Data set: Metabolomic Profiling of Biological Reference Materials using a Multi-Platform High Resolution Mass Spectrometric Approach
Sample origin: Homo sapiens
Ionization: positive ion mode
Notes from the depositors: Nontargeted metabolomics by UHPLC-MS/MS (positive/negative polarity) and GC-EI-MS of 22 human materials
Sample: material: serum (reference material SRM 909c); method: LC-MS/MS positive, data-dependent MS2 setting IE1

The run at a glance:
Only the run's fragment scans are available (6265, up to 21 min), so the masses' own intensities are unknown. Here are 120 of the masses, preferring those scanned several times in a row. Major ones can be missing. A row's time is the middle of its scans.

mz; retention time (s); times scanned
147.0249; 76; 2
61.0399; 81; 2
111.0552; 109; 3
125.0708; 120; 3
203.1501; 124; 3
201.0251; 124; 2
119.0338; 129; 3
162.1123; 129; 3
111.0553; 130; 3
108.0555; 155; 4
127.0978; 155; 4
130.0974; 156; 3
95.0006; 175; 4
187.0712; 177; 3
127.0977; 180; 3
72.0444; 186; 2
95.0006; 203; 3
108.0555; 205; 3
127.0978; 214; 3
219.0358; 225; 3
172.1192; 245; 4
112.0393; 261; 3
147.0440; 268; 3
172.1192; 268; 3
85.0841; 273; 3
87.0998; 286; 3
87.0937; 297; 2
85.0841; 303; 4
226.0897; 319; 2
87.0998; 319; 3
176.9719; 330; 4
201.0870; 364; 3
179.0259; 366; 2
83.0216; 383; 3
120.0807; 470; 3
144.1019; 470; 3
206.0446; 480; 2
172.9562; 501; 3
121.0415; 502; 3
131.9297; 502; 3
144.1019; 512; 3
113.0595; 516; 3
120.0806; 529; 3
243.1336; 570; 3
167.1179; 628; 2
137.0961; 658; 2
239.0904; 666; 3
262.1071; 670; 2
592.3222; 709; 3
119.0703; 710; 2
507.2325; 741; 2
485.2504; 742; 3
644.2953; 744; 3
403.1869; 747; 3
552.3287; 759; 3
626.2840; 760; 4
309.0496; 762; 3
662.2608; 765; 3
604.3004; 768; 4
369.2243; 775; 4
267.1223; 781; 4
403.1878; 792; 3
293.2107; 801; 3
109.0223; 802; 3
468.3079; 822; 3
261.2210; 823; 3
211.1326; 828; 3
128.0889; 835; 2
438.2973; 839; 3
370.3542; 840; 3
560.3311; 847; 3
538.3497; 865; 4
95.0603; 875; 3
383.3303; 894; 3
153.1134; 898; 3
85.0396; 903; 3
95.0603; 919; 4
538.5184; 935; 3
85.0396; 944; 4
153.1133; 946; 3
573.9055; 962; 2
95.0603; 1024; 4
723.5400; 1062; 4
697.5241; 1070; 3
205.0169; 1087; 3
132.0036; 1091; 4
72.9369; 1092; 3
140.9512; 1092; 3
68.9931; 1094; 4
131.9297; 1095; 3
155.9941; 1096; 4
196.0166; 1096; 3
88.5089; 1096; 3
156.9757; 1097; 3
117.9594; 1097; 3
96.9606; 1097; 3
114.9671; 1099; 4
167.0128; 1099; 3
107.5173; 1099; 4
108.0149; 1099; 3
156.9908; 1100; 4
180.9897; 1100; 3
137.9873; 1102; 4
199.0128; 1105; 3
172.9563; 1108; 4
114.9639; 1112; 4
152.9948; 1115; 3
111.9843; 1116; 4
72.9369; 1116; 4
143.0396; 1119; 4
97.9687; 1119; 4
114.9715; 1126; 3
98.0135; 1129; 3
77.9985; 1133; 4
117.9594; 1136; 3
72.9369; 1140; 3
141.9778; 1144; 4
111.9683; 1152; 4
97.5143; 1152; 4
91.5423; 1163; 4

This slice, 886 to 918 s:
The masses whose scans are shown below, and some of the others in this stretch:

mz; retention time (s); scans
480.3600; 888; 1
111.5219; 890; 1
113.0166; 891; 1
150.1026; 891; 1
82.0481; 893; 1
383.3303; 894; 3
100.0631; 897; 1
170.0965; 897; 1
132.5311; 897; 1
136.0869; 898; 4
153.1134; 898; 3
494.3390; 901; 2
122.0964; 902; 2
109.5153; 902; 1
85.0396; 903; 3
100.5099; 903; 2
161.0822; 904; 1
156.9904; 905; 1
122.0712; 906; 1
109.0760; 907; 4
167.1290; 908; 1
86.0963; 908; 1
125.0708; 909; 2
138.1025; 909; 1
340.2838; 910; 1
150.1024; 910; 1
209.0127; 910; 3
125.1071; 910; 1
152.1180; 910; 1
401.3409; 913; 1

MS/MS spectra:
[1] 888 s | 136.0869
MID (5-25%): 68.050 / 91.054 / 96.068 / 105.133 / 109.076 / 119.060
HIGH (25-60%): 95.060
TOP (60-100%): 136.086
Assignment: The ion is C7H10N3+. Estimated probability 1.00.
Fragment ions: 136.086 = precursor; 119.060 = C7H7N2+ (NH3 lost); 109.076 = C6H9N2+ (HCN lost); 95.060 = C5H7N2+ (C2H3N lost); 68.050 = C4H6N+ (C3H4N2 lost)

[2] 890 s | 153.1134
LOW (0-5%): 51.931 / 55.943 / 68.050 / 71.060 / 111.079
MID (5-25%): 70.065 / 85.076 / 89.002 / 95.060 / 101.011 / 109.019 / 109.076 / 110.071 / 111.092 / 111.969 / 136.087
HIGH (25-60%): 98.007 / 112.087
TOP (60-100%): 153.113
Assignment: The ion is C7H13N4+. Estimated probability 1.00.
Fragment ions: 153.113 = precursor; 136.087 = C7H10N3+ (NH3 lost); 112.087 = C5H10N3+ (C2H3N lost); 111.092 = C6H11N2+ (CH2N2 lost); 110.071 = C5H8N3+ (C2H5N lost); 109.076 = C6H9N2+ (CH4N2 lost); 95.060 = C5H7N2+ (C2H6N2 lost); 85.076 = C4H9N2+ (C3H4N2 lost); 71.060 = C3H7N2+ (C4H6N2 lost); 70.065 = C4H8N+ (C3H5N3 lost); 68.050 = C4H6N+ (C3H7N3 lost)

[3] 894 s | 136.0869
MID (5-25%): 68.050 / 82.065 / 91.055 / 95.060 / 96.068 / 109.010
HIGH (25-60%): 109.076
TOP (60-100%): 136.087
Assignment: The ion is C7H10N3+. Estimated probability 1.00.
Fragment ions: 136.087 = precursor; 109.076 = C6H9N2+ (HCN lost); 95.060 = C5H7N2+ (C2H3N lost); 82.065 = C5H8N+ (C2H2N2 lost); 68.050 = C4H6N+ (C3H4N2 lost)

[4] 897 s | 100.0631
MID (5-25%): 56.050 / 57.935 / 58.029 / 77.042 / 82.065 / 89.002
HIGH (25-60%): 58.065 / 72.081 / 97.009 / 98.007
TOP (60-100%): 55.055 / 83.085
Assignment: Low-mass fragments fit 58.065 C3H8N+, 58.029 C2H4NO+, 56.050 C3H6N+, 55.055 C4H7+.

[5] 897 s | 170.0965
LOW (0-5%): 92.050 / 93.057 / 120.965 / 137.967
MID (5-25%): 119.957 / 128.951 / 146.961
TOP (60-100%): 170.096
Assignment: The ion is C12H12N+.

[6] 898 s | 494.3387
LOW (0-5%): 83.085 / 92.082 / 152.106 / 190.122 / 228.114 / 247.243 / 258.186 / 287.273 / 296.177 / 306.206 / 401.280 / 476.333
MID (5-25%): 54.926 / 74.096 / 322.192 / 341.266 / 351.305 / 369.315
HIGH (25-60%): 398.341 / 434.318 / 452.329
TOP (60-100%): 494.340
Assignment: Losses from the precursor: C2H2O to 452.329, C2H4O2 to 434.318. Formula candidates: C28H49NO4P+, score 0.57. The first would be C28H48NO4P as [M+H]+. If C28H49NO4P+: fragments: 452.329 C26H47NO3P+, 401.280 C22H42O4P+, 398.341 C27H44NO+, 369.315 C26H41O+, 351.305 C26H39+, 287.273 C21H35+, 258.186 C17H24NO+, 190.122 C12H16NO+, 152.106 C9H14NO+, 83.085 C6H11+, 74.096 C4H12N+.

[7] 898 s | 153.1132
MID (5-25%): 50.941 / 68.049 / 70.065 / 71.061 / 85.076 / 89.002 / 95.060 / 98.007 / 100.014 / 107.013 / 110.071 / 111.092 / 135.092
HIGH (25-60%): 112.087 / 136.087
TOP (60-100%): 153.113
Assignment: The ion is C7H13N4+. Estimated probability 1.00.
Fragment ions: 153.113 = precursor; 136.087 = C7H10N3+ (NH3 lost); 112.087 = C5H10N3+ (C2H3N lost); 111.092 = C6H11N2+ (CH2N2 lost); 110.071 = C5H8N3+ (C2H5N lost); 95.060 = C5H7N2+ (C2H6N2 lost); 85.076 = C4H9N2+ (C3H4N2 lost); 71.061 = C3H7N2+ (C4H6N2 lost); 70.065 = C4H8N+ (C3H5N3 lost); 68.049 = C4H6N+ (C3H7N3 lost)

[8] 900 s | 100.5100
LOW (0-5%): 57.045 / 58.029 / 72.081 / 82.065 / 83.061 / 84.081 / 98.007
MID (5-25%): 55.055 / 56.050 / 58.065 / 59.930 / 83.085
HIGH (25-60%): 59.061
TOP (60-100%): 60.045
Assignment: Not annotated.

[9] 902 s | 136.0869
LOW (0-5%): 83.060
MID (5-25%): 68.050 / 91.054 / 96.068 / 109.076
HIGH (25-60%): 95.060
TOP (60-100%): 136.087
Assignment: The ion is C7H10N3+. Estimated probability 1.00.
Fragment ions: 136.087 = precursor; 109.076 = C6H9N2+ (HCN lost); 95.060 = C5H7N2+ (C2H3N lost); 83.060 = C4H7N2+ (C3H3N lost); 68.050 = C4H6N+ (C3H4N2 lost)

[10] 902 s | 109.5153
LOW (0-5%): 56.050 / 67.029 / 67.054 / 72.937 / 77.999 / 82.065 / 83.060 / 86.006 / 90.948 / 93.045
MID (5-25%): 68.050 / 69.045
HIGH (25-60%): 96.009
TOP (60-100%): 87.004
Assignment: No confident match or formula.

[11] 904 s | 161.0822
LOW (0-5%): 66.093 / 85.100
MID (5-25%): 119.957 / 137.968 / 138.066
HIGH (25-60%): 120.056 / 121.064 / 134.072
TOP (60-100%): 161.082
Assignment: The ion is C8H9N4+. Estimated probability 1.00.
Fragment ions: 161.082 = precursor; 134.072 = C7H8N3+ (HCN lost); 121.064 = C6H7N3+•; 120.056 = C6H6N3+ (C2H3N lost)

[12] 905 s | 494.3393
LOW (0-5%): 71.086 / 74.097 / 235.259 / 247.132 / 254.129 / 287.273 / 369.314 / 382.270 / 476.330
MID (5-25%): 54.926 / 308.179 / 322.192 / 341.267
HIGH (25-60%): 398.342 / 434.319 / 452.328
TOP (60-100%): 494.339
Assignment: Formula only (level 4): C28H48NO4P, [M+H]+.
Fragment ions: 494.339 = precursor; 476.330 = C28H47NO3P+ (H2O lost); 452.328 = C26H47NO3P+ (C2H2O lost); 398.342 = C27H44NO+ (CH5O3P lost); 369.314 = C26H41O+; 287.273 = C21H35+; 74.097 = C4H12N+; 71.086 = C5H11+

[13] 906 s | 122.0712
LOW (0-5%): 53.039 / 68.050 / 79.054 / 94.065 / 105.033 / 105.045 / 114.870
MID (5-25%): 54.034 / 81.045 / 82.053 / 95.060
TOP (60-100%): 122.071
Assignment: The ion is C6H8N3+. Estimated probability 1.00.
Fragment ions: 122.071 = precursor; 105.045 = C6H5N2+ (NH3 lost); 95.060 = C5H7N2+ (HCN lost); 81.045 = C4H5N2+ (C2H3N lost); 68.050 = C4H6N+ (C2H2N2 lost); 54.034 = C3H4N+ (C3H4N2 lost); 53.039 = C4H5+ (C2H3N3 lost)

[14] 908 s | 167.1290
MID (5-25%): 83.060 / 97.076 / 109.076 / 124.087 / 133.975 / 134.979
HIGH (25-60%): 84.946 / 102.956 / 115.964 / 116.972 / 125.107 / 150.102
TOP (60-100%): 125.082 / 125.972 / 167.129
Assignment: The ion is C8H15N4+.

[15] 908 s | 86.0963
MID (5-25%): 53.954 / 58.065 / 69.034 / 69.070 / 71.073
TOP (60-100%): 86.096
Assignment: C5H12N+; most likely C5H11N as [M+H]+. No structure assigned. Estimated probability 0.94.
Fragment ions: 86.096 = precursor; 69.070 = C5H9+ (NH3 lost); 58.065 = C3H8N+ (C2H4 lost)

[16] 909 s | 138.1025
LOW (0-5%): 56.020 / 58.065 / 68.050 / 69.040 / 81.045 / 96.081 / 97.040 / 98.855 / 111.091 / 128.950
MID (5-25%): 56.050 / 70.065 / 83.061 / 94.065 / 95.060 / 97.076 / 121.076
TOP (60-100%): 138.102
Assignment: The ion is C7H12N3+. Estimated probability 0.98.
Fragment ions: 138.102 = precursor; 121.076 = C7H9N2+ (NH3 lost); 111.091 = C6H11N2+ (HCN lost); 97.076 = C5H9N2+ (C2H3N lost); 96.081 = C6H10N+ (CH2N2 lost); 95.060 = C5H7N2+ (C2H5N lost); 94.065 = C6H8N+ (CH4N2 lost); 83.061 = C4H7N2+ (C3H5N lost); 81.045 = C4H5N2+ (C3H7N lost); 70.065 = C4H8N+ (C3H4N2 lost); 68.050 = C4H6N+ (C3H6N2 lost); 58.065 = C3H8N+ (C4H4N2 lost); 56.050 = C3H6N+ (C4H6N2 lost)

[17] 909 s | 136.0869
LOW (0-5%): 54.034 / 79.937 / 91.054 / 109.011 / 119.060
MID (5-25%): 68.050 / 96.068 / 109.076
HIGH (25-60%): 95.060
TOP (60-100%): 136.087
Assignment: The ion is C7H10N3+. Estimated probability 1.00.
Fragment ions: 136.087 = precursor; 119.060 = C7H7N2+ (NH3 lost); 109.076 = C6H9N2+ (HCN lost); 95.060 = C5H7N2+ (C2H3N lost); 68.050 = C4H6N+ (C3H4N2 lost); 54.034 = C3H4N+ (C4H6N2 lost)

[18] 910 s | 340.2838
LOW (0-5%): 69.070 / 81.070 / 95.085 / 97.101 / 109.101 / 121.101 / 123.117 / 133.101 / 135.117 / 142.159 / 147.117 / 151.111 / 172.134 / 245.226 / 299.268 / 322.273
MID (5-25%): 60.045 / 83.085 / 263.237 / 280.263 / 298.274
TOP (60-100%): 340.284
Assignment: C20H38NO3+; most likely C20H37NO3 as [M+H]+. No structure assigned. Estimated probability 0.79.
Fragment ions: 340.284 = precursor; 322.273 = C20H36NO2+ (H2O lost); 298.274 = C18H36NO2+ (C2H2O lost); 280.263 = C18H34NO+ (C2H4O2 lost); 263.237 = C18H31O+ (C2H7NO2 lost); 245.226 = C18H29+; 172.134 = C9H18NO2+; 151.111 = C10H15O+; 147.117 = C11H15+; 142.159 = C9H20N+; 135.117 = C10H15+; 133.101 = C10H13+; 123.117 = C9H15+; 121.101 = C9H13+; 109.101 = C8H13+; 97.101 = C7H13+; 95.085 = C7H11+; 83.085 = C6H11+; 81.070 = C6H9+; 69.070 = C5H9+; 60.045 = C2H6NO+

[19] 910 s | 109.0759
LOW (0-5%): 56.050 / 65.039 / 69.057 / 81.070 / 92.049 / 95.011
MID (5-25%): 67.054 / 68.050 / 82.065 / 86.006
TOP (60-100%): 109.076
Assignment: The ion is C6H9N2+. Estimated probability 1.00. Likely class: Diazines.
Fragment ions: 109.076 = precursor; 92.049 = C6H6N+ (NH3 lost); 82.065 = C5H8N+ (HCN lost); 68.050 = C4H6N+ (C2H3N lost); 67.054 = C5H7+ (CH2N2 lost); 65.039 = C5H5+ (CH4N2 lost); 56.050 = C3H6N+ (C3H3N lost)

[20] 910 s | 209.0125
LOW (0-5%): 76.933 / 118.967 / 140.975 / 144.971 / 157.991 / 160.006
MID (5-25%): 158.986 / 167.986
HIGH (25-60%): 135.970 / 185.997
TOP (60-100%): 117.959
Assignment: Likely inorganic or metal-containing ion. Estimated probability 0.80.

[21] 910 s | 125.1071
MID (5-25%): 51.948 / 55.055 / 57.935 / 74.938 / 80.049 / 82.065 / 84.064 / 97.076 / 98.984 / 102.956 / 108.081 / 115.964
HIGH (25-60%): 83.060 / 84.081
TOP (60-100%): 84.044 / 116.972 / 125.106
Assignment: Best ion formula, uncertain: C7H13N2+.

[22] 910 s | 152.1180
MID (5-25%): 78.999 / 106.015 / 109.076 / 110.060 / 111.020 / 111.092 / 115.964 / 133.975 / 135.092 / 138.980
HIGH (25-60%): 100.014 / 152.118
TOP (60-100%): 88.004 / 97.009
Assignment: The ion is C8H14N3+. This ion alone may not settle the call. Much of the strong signal is not assigned to this ion.

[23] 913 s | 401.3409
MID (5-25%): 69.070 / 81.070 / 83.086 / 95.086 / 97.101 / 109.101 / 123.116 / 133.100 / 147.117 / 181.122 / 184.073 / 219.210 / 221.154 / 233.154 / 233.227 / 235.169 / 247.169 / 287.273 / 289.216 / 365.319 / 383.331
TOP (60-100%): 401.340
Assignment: Level 4: C27H45O2+.
Fragment ions: 401.340 = precursor; 383.331 = C27H43O+ (H2O lost); 365.319 = C27H41+ (2 H2O lost); 289.216 = C19H29O2+; 287.273 = C21H35+; 247.169 = C16H23O2+; 235.169 = C15H23O2+; 233.227 = C17H29+; 233.154 = C15H21O2+; 221.154 = C14H21O2+; 219.210 = C16H27+; 181.122 = C11H17O2+; 147.117 = C11H15+; 133.100 = C10H13+; 123.116 = C9H15+; 109.101 = C8H13+; 97.101 = C7H13+; 95.086 = C7H11+; 83.086 = C6H11+; 81.070 = C6H9+; 69.070 = C5H9+

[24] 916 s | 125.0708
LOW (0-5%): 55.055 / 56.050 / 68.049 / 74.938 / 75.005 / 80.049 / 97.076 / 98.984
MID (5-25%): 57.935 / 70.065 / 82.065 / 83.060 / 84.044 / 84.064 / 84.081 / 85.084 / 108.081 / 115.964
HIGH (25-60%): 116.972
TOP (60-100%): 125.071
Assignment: Best ion formula, uncertain: C6H9N2O+.

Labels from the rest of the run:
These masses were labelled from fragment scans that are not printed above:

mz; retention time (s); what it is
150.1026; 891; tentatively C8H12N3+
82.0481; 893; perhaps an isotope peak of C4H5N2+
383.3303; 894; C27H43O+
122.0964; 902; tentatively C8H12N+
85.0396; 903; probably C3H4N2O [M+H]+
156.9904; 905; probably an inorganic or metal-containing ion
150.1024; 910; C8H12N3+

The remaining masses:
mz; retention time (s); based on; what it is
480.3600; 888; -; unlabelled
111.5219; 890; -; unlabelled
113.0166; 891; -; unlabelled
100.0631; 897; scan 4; unlabelled
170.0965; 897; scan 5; probably C12H12N+
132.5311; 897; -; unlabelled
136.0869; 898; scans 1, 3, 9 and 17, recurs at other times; C7H10N3+ (perhaps background, or a peak's tail)
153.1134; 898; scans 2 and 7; C7H13N4+
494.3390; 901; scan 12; probably C28H48NO4P [M+H]+
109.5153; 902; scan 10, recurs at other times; unlabelled (perhaps background, or a peak's tail)
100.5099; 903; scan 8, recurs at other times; unlabelled (perhaps background, or a peak's tail)
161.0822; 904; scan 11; C8H9N4+
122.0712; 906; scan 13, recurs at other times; C6H8N3+ (perhaps background, or a peak's tail)
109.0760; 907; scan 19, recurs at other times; C6H9N2+ (perhaps background, or a peak's tail)
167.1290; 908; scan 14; probably C8H15N4+
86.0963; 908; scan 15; probably C5H11N [M+H]+
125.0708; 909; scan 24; tentatively C6H9N2O+
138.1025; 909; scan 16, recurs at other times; C7H12N3+ (perhaps background, or a peak's tail)
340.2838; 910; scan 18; probably C20H37NO3 [M+H]+
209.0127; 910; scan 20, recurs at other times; probably an inorganic or metal-containing ion (perhaps background, or a peak's tail)
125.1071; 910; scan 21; tentatively C7H13N2+
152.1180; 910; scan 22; probably C8H14N3+ (the spectrum may be mixed)
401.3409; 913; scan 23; C27H45O2+